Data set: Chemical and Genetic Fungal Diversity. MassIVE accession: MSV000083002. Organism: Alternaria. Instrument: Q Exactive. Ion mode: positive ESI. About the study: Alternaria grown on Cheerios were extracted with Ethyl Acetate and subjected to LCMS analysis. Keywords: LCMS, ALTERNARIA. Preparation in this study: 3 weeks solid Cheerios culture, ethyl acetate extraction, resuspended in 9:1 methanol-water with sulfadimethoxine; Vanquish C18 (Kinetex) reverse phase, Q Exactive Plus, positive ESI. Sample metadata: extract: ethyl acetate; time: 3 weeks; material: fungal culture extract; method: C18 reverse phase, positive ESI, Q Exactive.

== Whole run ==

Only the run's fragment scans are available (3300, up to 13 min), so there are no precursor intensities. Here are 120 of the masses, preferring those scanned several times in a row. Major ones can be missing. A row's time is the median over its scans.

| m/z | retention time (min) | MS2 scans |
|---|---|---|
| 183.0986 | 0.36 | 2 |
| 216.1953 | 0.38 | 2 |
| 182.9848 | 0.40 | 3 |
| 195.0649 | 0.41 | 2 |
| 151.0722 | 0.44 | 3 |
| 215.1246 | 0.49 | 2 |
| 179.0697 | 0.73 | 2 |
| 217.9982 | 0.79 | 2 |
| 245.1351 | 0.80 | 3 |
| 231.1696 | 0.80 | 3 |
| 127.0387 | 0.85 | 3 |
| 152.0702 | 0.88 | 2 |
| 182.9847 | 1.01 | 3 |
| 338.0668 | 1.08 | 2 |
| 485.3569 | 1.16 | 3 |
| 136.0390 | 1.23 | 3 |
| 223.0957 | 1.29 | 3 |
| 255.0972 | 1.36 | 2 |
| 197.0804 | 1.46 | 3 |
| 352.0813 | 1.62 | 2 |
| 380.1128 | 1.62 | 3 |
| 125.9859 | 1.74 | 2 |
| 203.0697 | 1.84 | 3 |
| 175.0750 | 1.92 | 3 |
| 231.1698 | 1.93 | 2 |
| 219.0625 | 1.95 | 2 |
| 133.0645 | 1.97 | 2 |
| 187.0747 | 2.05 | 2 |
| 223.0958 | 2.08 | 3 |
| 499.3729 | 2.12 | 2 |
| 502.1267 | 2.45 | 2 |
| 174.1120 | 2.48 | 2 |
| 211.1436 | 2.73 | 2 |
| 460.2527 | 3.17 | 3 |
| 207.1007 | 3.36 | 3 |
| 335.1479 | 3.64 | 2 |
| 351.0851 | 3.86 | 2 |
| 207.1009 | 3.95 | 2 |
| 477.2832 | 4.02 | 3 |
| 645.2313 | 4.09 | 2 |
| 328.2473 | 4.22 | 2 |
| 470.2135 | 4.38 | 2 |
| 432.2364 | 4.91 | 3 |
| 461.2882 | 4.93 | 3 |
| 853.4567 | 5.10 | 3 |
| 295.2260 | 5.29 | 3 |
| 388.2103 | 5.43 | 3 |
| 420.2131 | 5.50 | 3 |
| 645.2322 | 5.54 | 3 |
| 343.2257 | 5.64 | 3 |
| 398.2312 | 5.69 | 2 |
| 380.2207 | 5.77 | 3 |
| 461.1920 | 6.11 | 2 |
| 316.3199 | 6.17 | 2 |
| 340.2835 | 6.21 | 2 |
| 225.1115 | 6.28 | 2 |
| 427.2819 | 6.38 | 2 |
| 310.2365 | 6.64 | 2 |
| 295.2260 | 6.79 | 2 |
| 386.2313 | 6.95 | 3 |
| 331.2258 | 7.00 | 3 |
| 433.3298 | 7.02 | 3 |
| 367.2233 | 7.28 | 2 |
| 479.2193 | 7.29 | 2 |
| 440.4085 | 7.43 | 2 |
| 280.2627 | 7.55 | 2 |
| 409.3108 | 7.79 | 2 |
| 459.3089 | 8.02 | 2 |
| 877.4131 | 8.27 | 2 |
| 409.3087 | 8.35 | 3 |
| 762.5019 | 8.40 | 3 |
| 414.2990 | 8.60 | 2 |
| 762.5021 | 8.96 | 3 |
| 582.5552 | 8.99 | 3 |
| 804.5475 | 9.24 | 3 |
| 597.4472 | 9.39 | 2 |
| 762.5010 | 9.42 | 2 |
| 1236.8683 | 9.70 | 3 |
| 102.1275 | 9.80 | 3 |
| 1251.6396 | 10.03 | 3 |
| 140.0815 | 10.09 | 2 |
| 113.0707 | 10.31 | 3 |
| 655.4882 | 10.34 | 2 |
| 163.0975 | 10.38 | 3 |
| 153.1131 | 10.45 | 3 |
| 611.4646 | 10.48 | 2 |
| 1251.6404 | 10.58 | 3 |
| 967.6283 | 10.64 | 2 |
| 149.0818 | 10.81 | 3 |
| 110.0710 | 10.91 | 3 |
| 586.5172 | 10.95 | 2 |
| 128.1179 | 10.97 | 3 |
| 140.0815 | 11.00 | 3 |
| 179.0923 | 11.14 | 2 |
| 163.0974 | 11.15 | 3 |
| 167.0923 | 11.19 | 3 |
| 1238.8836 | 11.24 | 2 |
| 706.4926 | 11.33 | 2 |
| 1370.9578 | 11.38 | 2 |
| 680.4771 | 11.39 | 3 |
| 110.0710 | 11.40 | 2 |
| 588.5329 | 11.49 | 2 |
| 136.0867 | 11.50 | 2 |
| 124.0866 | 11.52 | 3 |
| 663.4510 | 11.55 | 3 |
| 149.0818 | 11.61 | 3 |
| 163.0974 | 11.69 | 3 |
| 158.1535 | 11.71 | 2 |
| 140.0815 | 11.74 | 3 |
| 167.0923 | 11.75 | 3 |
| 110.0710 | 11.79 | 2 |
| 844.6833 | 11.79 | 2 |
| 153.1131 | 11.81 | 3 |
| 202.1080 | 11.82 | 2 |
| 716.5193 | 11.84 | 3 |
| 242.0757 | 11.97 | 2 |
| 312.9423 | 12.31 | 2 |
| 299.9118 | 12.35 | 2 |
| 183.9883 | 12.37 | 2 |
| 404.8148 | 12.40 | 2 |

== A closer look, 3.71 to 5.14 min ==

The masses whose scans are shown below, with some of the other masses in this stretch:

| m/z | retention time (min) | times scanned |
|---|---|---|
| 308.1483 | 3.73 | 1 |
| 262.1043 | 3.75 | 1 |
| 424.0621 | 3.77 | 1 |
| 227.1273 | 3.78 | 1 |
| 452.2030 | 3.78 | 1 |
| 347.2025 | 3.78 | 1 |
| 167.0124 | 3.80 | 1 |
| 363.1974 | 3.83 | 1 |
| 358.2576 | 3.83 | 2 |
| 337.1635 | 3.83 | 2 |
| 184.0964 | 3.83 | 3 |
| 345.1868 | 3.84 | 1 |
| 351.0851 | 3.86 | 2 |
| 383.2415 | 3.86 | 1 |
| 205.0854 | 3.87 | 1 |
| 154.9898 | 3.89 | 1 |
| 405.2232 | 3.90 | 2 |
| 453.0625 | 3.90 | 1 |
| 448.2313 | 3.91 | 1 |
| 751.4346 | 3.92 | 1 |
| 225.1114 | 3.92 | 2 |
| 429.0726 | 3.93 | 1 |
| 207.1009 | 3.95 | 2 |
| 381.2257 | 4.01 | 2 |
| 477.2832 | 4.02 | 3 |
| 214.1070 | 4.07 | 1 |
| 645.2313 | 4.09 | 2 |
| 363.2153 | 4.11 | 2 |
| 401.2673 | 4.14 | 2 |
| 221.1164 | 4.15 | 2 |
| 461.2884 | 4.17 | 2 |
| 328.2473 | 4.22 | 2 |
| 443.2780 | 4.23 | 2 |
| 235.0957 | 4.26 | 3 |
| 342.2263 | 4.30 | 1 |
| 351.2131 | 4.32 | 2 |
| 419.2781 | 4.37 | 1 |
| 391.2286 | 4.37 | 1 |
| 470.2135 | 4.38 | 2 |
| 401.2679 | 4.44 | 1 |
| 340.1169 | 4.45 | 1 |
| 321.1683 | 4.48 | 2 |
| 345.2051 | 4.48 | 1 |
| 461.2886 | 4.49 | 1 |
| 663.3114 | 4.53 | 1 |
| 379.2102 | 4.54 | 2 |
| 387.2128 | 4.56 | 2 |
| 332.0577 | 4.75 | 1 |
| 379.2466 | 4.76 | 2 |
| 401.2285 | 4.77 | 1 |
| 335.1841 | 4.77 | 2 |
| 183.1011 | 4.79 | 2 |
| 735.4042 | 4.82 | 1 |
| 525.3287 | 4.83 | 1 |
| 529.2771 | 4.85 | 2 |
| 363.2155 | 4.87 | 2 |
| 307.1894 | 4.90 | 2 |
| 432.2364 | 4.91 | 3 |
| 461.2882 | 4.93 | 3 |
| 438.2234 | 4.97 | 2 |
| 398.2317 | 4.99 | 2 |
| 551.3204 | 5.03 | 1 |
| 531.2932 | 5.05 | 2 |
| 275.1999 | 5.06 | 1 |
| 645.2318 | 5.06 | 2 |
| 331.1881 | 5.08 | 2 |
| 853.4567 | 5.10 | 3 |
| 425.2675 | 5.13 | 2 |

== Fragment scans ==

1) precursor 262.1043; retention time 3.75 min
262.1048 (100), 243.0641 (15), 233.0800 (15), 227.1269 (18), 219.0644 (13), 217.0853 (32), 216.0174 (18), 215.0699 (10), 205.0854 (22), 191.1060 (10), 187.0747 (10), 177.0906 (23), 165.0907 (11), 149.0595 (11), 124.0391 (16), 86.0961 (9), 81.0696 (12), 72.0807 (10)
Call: Likely formula C12H17NO4 ([M+Na]+, ion C12H17NNaO4+). This scan alone may not settle the call.
Possible structures for C12H17NO4 [M+Na]+ (probability): Dihydroisoflavipucine, Cc1cc2c(c(=O)[nH]1)OC(C(O)CC(C)C)O2 14%; not listed 86%
Peaks: 72.0807 = C4H10N+ (C8H7NaO4 lost); 81.0696 = C6H9+ (C6H8NNaO4 lost); 86.0961 = C5H12N+ (C7H5NaO4 lost); 124.0391 = C6H6NO2+ (C6H11NaO2 lost); 149.0595 = C9H9O2+ (C3H8NNaO2 lost); 165.0907 = C10H13O2+ (C2H4NNaO2 lost); 177.0906 = C11H13O2+ (CH4NNaO2 lost); 187.0747 = C12H11O2+; 191.1060 = C12H15O2+ (H2NNaO2 lost); 205.0854 = C12H13O3+; 262.1048 = C12H17NNaO4+ precursor

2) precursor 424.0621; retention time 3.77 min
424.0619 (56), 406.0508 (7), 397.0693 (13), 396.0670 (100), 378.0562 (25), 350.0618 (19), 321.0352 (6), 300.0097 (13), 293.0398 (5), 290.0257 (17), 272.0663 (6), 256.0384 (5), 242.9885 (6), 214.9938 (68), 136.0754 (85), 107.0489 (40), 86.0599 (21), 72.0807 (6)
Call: Likely formula C17H17N3O6S2 ([M+H]+, ion C17H18N3O6S2+).
Peaks: 72.0807 = C4H10N+; 86.0599 = C4H8NO+; 107.0489 = C7H7O+; 136.0754 = C8H10NO+; 256.0384 = C9H10N3O4S+ (C8H8O2S lost); 272.0663 = C13H10N3O4+ (C4H8O2S2 lost); 290.0257 = C9H12N3O4S2+ (C8H6O2 lost); 293.0398 = C13H13N2O2S2+ (C4H5NO4 lost); 300.0097 = C10H10N3O4S2+ (C7H8O2 lost); 321.0352 = C14H13N2O3S2+ (C3H5NO3 lost); 350.0618 = C15H16N3O3S2+ (C2H2O3 lost); 378.0562 = C16H16N3O4S2+ (CH2O2 lost); 396.0670 = C16H18N3O5S2+ (CO lost); 406.0508 = C17H16N3O5S2+ (H2O lost); 424.0619 = C17H18N3O6S2+ precursor

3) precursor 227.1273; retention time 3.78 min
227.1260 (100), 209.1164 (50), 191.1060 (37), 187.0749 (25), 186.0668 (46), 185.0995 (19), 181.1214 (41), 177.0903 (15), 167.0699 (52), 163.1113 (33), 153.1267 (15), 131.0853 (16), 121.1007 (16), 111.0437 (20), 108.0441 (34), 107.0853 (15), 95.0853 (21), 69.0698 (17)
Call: Neutral losses: H2O to 209.1164, 2 H2O to 191.1060, CH2O2 to 181.1214, CH2O2 + H2O to 163.1113. Small ions: 163.1113 C11H15O+, 153.1267 C10H17O+, 111.0437 C6H7O2+, 107.0853 C8H11+, 95.0853 C7H11+, 69.0698 C5H9+.

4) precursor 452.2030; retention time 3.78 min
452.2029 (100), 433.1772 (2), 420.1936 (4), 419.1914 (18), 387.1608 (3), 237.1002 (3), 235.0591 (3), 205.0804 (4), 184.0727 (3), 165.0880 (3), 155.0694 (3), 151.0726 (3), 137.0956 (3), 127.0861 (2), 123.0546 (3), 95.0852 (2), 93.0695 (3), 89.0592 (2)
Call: Tentative composition C24H31NNaO6+. This scan alone may not settle the call.

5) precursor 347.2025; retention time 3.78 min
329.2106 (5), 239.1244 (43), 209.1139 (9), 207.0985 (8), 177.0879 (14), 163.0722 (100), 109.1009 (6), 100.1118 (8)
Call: Tentatively COCNc1nc(N(COC)COC)nc(N(COC)COC)n1 (C13H26N6O5, [M+H]+).
Possible structures for C13H26N6O5 [M+H]+ (probability): COCNc1nc(N(COC)COC)nc(N(COC)COC)n1 66%; not listed 34%
Peaks: 100.1118 = C6H14N+; 109.1009 = C8H13+; 163.0722 = C6H7N6+; 177.0879 = C7H9N6+

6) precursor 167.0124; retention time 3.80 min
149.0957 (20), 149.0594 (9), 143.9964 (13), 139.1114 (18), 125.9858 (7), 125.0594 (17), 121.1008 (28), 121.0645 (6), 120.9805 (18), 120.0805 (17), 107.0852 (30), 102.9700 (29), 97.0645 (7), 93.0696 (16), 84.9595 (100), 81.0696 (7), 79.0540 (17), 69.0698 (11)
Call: Likely inorganic or metal-containing ion. This scan alone may not settle the call.

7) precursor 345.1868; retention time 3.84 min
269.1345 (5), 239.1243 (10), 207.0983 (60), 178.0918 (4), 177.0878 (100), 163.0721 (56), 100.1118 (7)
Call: Small ions: 100.1118 C6H14N+.

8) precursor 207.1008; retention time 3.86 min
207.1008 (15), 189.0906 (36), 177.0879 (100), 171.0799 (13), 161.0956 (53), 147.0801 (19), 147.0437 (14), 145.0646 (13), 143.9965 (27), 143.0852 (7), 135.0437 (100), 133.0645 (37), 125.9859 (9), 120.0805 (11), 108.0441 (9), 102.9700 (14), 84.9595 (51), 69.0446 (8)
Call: Neutral losses: H2O to 189.0906, 2 H2O to 171.0799, CH2O2 to 161.0956, C2H4O2 to 147.0801. Small ions: 143.0852 C11H11+, 69.0446 C3H5N2+.

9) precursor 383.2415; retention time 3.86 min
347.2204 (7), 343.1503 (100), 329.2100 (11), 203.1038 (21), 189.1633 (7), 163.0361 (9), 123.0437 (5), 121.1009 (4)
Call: Likely formula C21H34O6 ([M+H]+, ion C21H35O6+). Much of the strong signal is not assigned to this ion.

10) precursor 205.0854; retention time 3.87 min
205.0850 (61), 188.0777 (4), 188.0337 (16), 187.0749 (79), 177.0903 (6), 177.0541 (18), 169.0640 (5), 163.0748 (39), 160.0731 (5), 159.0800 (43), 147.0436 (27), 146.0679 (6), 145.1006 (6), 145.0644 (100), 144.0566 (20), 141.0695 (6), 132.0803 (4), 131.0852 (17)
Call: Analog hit: 8-hydroxy-3-(4-oxopentyl)-3,4-dihydroisochromen-1-one | CC(=O)CCCC1Cc2cccc(O)c2C(=O)O1 | [M+H-H2O]+ | delta -26.0157 | -C2H2. (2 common, 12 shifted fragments) That gives C12H13O3+. The link is tentative.
Peaks: 131.0852 = C10H11+ (C2H2O3 lost); 141.0695 = C11H9+ (CH2O2 + H2O lost); 144.0566 = C10H8O+•; 145.0644 = C10H9O+ (C2H4O2 lost); 147.0436 = C9H7O2+ (C3H6O lost); 159.0800 = C11H11O+ (CH2O2 lost); 163.0748 = C10H11O2+ (C2H2O lost); 169.0640 = C12H9O+ (2 H2O lost); 187.0749 = C12H11O2+ (H2O lost); 205.0850 = C12H13O3+ precursor

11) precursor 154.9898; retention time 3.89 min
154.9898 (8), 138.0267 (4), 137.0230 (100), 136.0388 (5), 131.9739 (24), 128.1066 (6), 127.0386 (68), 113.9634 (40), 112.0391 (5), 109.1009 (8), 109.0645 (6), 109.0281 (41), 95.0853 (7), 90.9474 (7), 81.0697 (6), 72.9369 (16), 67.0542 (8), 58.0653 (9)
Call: Probably not a sample metabolite as such: iron adduct ion, FeC4H7N2O+. This scan alone may not settle the call.

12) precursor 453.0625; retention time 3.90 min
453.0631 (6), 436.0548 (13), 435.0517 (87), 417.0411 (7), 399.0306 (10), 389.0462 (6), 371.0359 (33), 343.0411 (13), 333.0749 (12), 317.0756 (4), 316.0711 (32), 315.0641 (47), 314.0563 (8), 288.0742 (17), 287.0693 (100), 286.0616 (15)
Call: Likely formula C23H16O8S ([M+H]+, ion C23H17O8S+).
Peaks: 286.0616 = C19H10O3+•; 287.0693 = C19H11O3+ (C4H6O5S lost); 315.0641 = C20H11O4+ (C3H6O4S lost); 316.0711 = C20H12O4+•; 333.0749 = C20H13O5+ (C3H4O3S lost); 343.0411 = C21H11O3S+ (C2H6O5 lost); 389.0462 = C22H13O5S+ (CH2O2 + H2O lost); 417.0411 = C23H13O6S+ (2 H2O lost); 435.0517 = C23H15O7S+ (H2O lost); 453.0631 = C23H17O8S+ precursor

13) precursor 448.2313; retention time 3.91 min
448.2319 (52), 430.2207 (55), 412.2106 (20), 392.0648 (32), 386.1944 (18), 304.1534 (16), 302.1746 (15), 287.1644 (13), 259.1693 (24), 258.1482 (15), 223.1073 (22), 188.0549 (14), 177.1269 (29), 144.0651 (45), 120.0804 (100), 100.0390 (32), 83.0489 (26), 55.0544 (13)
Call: Composition C24H34NO7+; not identified further. This scan alone may not settle the call.
Peaks: 55.0544 = C4H7+; 83.0489 = C5H7O+; 100.0390 = C4H6NO2+; 120.0804 = C8H10N+; 144.0651 = C6H10NO3+; 177.1269 = C12H17O+; 188.0549 = C7H10NO5+; 258.1482 = C16H20NO2+ (C8H14O5 lost); 259.1693 = C17H23O2+ (C7H11NO5 lost); 287.1644 = C18H23O3+ (C6H11NO4 lost); 302.1746 = C18H24NO3+ (C6H10O4 lost); 304.1534 = C17H22NO4+ (C7H12O3 lost); 386.1944 = C22H28NO5+ (C2H6O2 lost); 412.2106 = C24H30NO5+ (2 H2O lost); 430.2207 = C24H32NO6+ (H2O lost); 448.2319 = C24H34NO7+ precursor

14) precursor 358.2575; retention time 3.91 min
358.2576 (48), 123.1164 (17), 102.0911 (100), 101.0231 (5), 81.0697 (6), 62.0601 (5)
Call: Tentative composition C19H36NO5+.
Possible structures for C19H35NO5 [M+H]+ (probability): CCCCOC(=O)CCC(=O)OC1CC(C)(C)N(CCO)C(C)(C)C1 (in silico) 12%; not listed 88%
Peaks: 62.0601 = C2H8NO+; 81.0697 = C6H9+; 101.0231 = C4H5O3+; 102.0911 = C5H12NO+; 123.1164 = C9H15+; 358.2576 = C19H36NO5+ precursor

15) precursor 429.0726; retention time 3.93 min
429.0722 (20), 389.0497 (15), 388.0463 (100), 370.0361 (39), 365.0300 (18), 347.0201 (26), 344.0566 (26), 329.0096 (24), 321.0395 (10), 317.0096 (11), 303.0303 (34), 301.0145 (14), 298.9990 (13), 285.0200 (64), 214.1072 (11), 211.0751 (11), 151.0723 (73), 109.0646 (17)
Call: Tentative composition C20H17N2O7S+. This scan alone may not settle the call.
Peaks: 109.0646 = C7H9O+; 285.0200 = C15H9O4S+ (C5H8N2O3 lost); 303.0303 = C15H11O5S+ (C5H6N2O2 lost); 317.0096 = C15H9O6S+ (C5H8N2O lost); 329.0096 = C16H9O6S+ (C4H8N2O lost); 344.0566 = C17H14NO5S+ (C3H3NO2 lost); 347.0201 = C16H11O7S+ (C4H6N2 lost); 370.0361 = C18H12NO6S+ (C2H5NO lost); 388.0463 = C18H14NO7S+ (C2H3N lost); 429.0722 = C20H17N2O7S+ precursor

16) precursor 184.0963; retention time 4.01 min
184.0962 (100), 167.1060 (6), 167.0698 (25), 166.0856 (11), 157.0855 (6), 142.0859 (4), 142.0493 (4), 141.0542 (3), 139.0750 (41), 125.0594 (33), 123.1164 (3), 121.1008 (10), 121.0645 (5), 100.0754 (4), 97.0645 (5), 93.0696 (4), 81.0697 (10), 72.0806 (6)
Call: Composition C9H14NO3+; not identified further.
Peaks: 72.0806 = C4H10N+ (C5H4O3 lost); 81.0697 = C6H9+ (C3H5NO3 lost); 93.0696 = C7H9+ (C2H5NO3 lost); 97.0645 = C6H9O+ (C3H5NO2 lost); 100.0754 = C5H10NO+ (C4H4O2 lost); 121.0645 = C8H9O+ (CH5NO2 lost); 125.0594 = C7H9O2+ (C2H5NO lost); 139.0750 = C8H11O2+ (CH3NO lost); 141.0542 = C7H9O3+ (C2H5N lost); 142.0493 = C6H8NO3+ (C3H6 lost); 142.0859 = C7H12NO2+ (C2H2O lost); 157.0855 = C8H13O3+ (HCN lost); 166.0856 = C9H12NO2+ (H2O lost); 167.0698 = C9H11O3+ (NH3 lost); 184.0962 = C9H14NO3+ precursor

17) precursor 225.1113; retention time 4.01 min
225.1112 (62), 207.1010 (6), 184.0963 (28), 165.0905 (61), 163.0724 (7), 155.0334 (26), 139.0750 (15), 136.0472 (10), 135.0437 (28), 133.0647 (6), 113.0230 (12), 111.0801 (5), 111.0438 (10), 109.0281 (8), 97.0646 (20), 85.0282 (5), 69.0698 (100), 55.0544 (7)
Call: Composition C12H17O4+; not identified further.
Peaks: 55.0544 = C4H7+ (C8H10O4 lost); 69.0698 = C5H9+ (C7H8O4 lost); 85.0282 = C4H5O2+ (C8H12O2 lost); 97.0646 = C6H9O+ (C6H8O3 lost); 109.0281 = C6H5O2+ (C6H12O2 lost); 111.0438 = C6H7O2+ (C6H10O2 lost); 111.0801 = C7H11O+ (C5H6O3 lost); 113.0230 = C5H5O3+ (C7H12O lost); 133.0647 = C9H9O+ (C3H8O3 lost); 135.0437 = C8H7O2+ (C4H10O2 lost); 139.0750 = C8H11O2+ (C4H6O2 lost); 155.0334 = C7H7O4+ (C5H10 lost); 165.0905 = C10H13O2+ (C2H4O2 lost); 207.1010 = C12H15O3+ (H2O lost); 225.1112 = C12H17O4+ precursor

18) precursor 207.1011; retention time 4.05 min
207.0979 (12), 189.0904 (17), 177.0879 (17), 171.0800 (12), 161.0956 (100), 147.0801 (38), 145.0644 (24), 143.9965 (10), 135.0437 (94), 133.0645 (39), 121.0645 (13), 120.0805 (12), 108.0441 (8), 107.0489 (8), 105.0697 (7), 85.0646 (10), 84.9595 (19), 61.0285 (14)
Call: Level 4: C12H15O3+.
Peaks: 61.0285 = C2H5O2+ (C10H10O lost); 85.0646 = C5H9O+ (C7H6O2 lost); 105.0697 = C8H9+ (C4H6O3 lost); 107.0489 = C7H7O+ (C5H8O2 lost); 121.0645 = C8H9O+ (C4H6O2 lost); 133.0645 = C9H9O+ (C3H6O2 lost); 135.0437 = C8H7O2+ (C4H8O lost); 145.0644 = C10H9O+ (C2H6O2 lost); 147.0801 = C10H11O+ (C2H4O2 lost); 161.0956 = C11H13O+ (CH2O2 lost); 171.0800 = C12H11O+ (2 H2O lost); 189.0904 = C12H13O2+ (H2O lost)

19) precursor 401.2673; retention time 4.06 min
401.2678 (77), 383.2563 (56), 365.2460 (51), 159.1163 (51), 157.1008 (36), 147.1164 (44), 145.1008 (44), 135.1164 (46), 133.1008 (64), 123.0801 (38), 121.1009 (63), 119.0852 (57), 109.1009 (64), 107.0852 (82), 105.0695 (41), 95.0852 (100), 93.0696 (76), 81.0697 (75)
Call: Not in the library, but it fragments like terpestacin (CC1=CCC2(C)C(=O)C(=O)C(=C(C)CO)C2CCC(C)C(O)CCC(C)=CCC1) offset by -2.0157 = -H2. 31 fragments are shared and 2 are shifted. Likely C25H36O4, observed as [M+H]+. Most simply two fewer hydrogens (one more ring or double bond), position undetermined. Treat the relationship as a lead only.
Peaks: 81.0697 = C6H9+; 93.0696 = C7H9+; 95.0852 = C7H11+; 105.0695 = C8H9+; 107.0852 = C8H11+; 109.1009 = C8H13+; 119.0852 = C9H11+; 123.0801 = C8H11O+; 133.1008 = C10H13+; 135.1164 = C10H15+; 145.1008 = C11H13+; 147.1164 = C11H15+; 157.1008 = C12H13+; 159.1163 = C12H15+; 365.2460 = C25H33O2+ (2 H2O lost); 383.2563 = C25H35O3+ (H2O lost); 401.2678 = C25H37O4+ precursor

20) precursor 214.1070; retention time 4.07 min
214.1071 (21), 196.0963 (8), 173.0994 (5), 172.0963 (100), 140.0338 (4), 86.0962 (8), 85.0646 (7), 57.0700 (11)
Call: Composition C10H16NO4+; not identified further.
Peaks: 57.0700 = C4H9+ (C6H7NO4 lost); 85.0646 = C5H9O+ (C5H7NO3 lost); 86.0962 = C5H12N+ (C5H4O4 lost); 140.0338 = C6H6NO3+ (C4H10O lost); 172.0963 = C8H14NO3+ (C2H2O lost); 196.0963 = C10H14NO3+ (H2O lost); 214.1071 = C10H16NO4+ precursor

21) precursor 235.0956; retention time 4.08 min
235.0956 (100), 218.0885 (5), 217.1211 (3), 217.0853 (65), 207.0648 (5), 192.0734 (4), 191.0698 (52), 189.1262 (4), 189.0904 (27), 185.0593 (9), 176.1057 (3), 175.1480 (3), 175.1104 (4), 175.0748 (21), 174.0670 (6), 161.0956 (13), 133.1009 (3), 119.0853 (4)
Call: Likely formula C13H14O4 ([M+H]+, ion C13H15O4+).
Peaks: 119.0853 = C9H11+ (C4H4O4 lost); 133.1009 = C10H13+ (C3H2O4 lost); 161.0956 = C11H13O+ (C2H2O3 lost); 175.0748 = C11H11O2+ (C2H4O2 lost); 185.0593 = C12H9O2+; 189.0904 = C12H13O2+ (CH2O2 lost); 191.0698 = C11H11O3+ (C2H4O lost); 207.0648 = C11H11O4+ (C2H4 lost); 217.0853 = C13H13O3+ (H2O lost); 235.0956 = C13H15O4+ precursor

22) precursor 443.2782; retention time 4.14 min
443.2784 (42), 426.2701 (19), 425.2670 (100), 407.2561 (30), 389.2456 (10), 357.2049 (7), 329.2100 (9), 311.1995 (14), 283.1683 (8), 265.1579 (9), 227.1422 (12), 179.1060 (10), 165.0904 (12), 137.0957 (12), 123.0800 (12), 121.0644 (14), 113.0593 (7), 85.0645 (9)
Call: Composition C27H39O5+; not identified further.
Peaks: 85.0645 = C5H9O+; 113.0593 = C6H9O2+; 121.0644 = C8H9O+; 123.0800 = C8H11O+; 137.0957 = C9H13O+; 165.0904 = C10H13O2+; 179.1060 = C11H15O2+; 227.1422 = C16H19O+; 265.1579 = C19H21O+ (C8H18O4 lost); 283.1683 = C19H23O2+ (C8H16O3 lost); 311.1995 = C21H27O2+ (C6H12O3 lost); 329.2100 = C21H29O3+ (C6H10O2 lost); 357.2049 = C22H29O4+ (C5H10O lost); 389.2456 = C27H33O2+ (3 H2O lost); 407.2561 = C27H35O3+ (2 H2O lost); 425.2670 = C27H37O4+ (H2O lost); 443.2784 = C27H39O5+ precursor

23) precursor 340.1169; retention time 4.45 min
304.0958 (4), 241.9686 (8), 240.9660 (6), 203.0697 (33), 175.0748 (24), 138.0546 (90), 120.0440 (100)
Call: Likely formula C19H17NO5 ([M+H]+, ion C19H18NO5+).
Peaks: 120.0440 = C7H6NO+; 138.0546 = C7H8NO2+; 175.0748 = C11H11O2+ (C8H7NO3 lost); 203.0697 = C12H11O3+ (C7H7NO2 lost); 304.0958 = C19H14NO3+ (2 H2O lost)

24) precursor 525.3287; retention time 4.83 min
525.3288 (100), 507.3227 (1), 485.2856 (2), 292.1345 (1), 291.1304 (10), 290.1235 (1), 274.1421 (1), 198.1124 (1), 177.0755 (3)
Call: Composition C29H46N2NaO5+; not identified further. This ion alone may not settle the call.
Peaks: 177.0755 = C7H13O5+; 198.1124 = C10H16NO3+; 274.1421 = C16H20NO3+; 291.1304 = C13H20N2NaO4+; 525.3288 = C29H46N2NaO5+ precursor

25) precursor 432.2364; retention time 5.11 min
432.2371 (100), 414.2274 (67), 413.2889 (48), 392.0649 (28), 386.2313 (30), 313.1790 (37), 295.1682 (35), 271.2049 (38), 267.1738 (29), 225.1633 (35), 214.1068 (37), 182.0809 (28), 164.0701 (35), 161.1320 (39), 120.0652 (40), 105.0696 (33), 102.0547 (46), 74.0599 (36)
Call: Tentative composition C24H34NO6+.
Peaks: 74.0599 = C3H8NO+; 102.0547 = C4H8NO2+; 105.0696 = C8H9+; 120.0652 = C4H10NO3+; 161.1320 = C12H17+; 164.0701 = C9H10NO2+; 182.0809 = C9H12NO3+; 214.1068 = C10H16NO4+; 225.1633 = C17H21+; 267.1738 = C19H23O+ (C5H11NO5 lost); 271.2049 = C19H27O+ (C5H7NO5 lost); 295.1682 = C20H23O2+ (C4H11NO4 lost); 313.1790 = C20H25O3+ (C4H9NO3 lost); 386.2313 = C23H32NO4+ (CH2O2 lost); 414.2274 = C24H32NO5+ (H2O lost); 432.2371 = C24H34NO6+ precursor

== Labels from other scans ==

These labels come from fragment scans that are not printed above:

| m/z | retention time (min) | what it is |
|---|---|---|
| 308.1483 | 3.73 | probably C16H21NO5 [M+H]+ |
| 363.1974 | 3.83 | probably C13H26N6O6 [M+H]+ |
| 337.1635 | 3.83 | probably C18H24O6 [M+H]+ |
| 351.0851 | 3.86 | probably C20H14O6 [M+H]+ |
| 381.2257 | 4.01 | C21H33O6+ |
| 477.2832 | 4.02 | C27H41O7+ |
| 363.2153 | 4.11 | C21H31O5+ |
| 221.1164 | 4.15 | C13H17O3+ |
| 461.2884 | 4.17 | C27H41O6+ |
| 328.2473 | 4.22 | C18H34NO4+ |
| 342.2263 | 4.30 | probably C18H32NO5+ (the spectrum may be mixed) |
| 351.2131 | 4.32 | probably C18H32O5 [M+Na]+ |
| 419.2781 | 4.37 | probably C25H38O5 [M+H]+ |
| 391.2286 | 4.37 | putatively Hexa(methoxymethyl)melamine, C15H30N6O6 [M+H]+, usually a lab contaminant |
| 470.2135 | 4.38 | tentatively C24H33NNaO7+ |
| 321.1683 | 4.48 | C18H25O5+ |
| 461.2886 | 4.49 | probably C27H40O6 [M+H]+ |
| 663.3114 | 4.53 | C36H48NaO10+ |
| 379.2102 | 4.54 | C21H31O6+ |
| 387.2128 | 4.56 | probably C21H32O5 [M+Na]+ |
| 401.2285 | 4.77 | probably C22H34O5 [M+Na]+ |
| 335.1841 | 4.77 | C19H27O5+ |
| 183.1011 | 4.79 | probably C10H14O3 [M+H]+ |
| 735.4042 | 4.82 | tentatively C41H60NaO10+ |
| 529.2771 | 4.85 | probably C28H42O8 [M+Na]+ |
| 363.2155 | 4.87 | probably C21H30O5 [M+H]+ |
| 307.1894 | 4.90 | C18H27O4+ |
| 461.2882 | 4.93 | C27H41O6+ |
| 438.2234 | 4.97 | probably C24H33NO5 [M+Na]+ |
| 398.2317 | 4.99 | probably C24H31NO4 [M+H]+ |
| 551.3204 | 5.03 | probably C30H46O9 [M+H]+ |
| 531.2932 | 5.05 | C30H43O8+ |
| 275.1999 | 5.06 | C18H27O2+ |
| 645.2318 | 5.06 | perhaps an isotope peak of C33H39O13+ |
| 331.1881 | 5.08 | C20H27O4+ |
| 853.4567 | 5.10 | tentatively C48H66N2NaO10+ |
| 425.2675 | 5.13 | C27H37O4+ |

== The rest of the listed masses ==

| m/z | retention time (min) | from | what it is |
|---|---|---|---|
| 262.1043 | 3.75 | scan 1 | probably C12H17NO4 [M+Na]+ |
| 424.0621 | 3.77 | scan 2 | probably C17H17N3O6S2 [M+H]+ |
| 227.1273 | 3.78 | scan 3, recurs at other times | unknown (perhaps background, or a peak's tail) |
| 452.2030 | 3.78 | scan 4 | tentatively C24H31NNaO6+ |
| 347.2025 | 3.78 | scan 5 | tentatively COCNc1nc(N(COC)COC)nc(N(COC)COC)n1, C13H26N6O5 [M+H]+, usually a lab contaminant |
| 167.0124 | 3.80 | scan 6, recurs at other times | probably an inorganic or metal-containing ion (perhaps background, or a peak's tail) |
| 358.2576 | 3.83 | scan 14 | tentatively C19H36NO5+ |
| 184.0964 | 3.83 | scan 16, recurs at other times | C9H14NO3+ (perhaps background, or a peak's tail) |
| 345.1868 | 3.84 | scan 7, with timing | probably [M+H-H2O]+ of the molecule that gives 363.1974 (C13H26N6O6) |
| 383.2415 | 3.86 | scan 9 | probably C21H34O6 [M+H]+ (the spectrum may be mixed) |
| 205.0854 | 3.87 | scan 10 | C12H13O3+ |
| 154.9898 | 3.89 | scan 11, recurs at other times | probably an iron adduct ion (perhaps background, or a peak's tail) |
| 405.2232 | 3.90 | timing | probably [M+Na]+ of the molecule that gives 383.2415 (C21H34O6) |
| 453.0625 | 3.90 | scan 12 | probably C23H16O8S [M+H]+ |
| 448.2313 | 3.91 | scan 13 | probably C24H34NO7+ |
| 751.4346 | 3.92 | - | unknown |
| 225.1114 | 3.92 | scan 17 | C12H17O4+ |
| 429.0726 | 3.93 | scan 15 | tentatively C20H17N2O7S+ |
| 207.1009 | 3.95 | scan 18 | C12H15O3+ |
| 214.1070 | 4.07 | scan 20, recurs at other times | C10H16NO4+ (perhaps background, or a peak's tail) |
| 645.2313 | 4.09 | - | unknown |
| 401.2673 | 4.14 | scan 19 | probably C25H36O4 [M+H]+ |
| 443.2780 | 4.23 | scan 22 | C27H39O5+ |
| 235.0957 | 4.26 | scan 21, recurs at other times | probably C13H14O4 [M+H]+ (perhaps background, or a peak's tail) |
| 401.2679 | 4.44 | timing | probably [M+H-H2O]+ of the molecule that gives 419.2781 (C25H38O5) |
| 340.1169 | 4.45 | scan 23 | probably C19H17NO5 [M+H]+ |
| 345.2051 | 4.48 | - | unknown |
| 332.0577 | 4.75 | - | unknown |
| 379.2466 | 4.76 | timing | probably [M+H]+ of the molecule that gives 401.2285 (C22H34O5) |
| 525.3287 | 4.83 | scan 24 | probably C29H46N2NaO5+ |
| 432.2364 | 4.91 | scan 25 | tentatively C24H34NO6+ |

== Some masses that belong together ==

- At 3.83 min, 2 masses probably come from one molecule, C13H26N6O6: 363.1974 [M+H]+ and 345.1868 [M+H-H2O]+.
- At 3.86 min, 2 masses probably come from one molecule, C21H34O6: 383.2415 [M+H]+ and 405.2232 [M+Na]+.
- At 4.37 min, 2 masses probably come from one molecule, C25H38O5: 419.2781 [M+H]+ and 401.2679 [M+H-H2O]+.
- At 4.77 min, 2 masses probably come from one molecule, C22H34O5: 401.2285 [M+Na]+ and 379.2466 [M+H]+.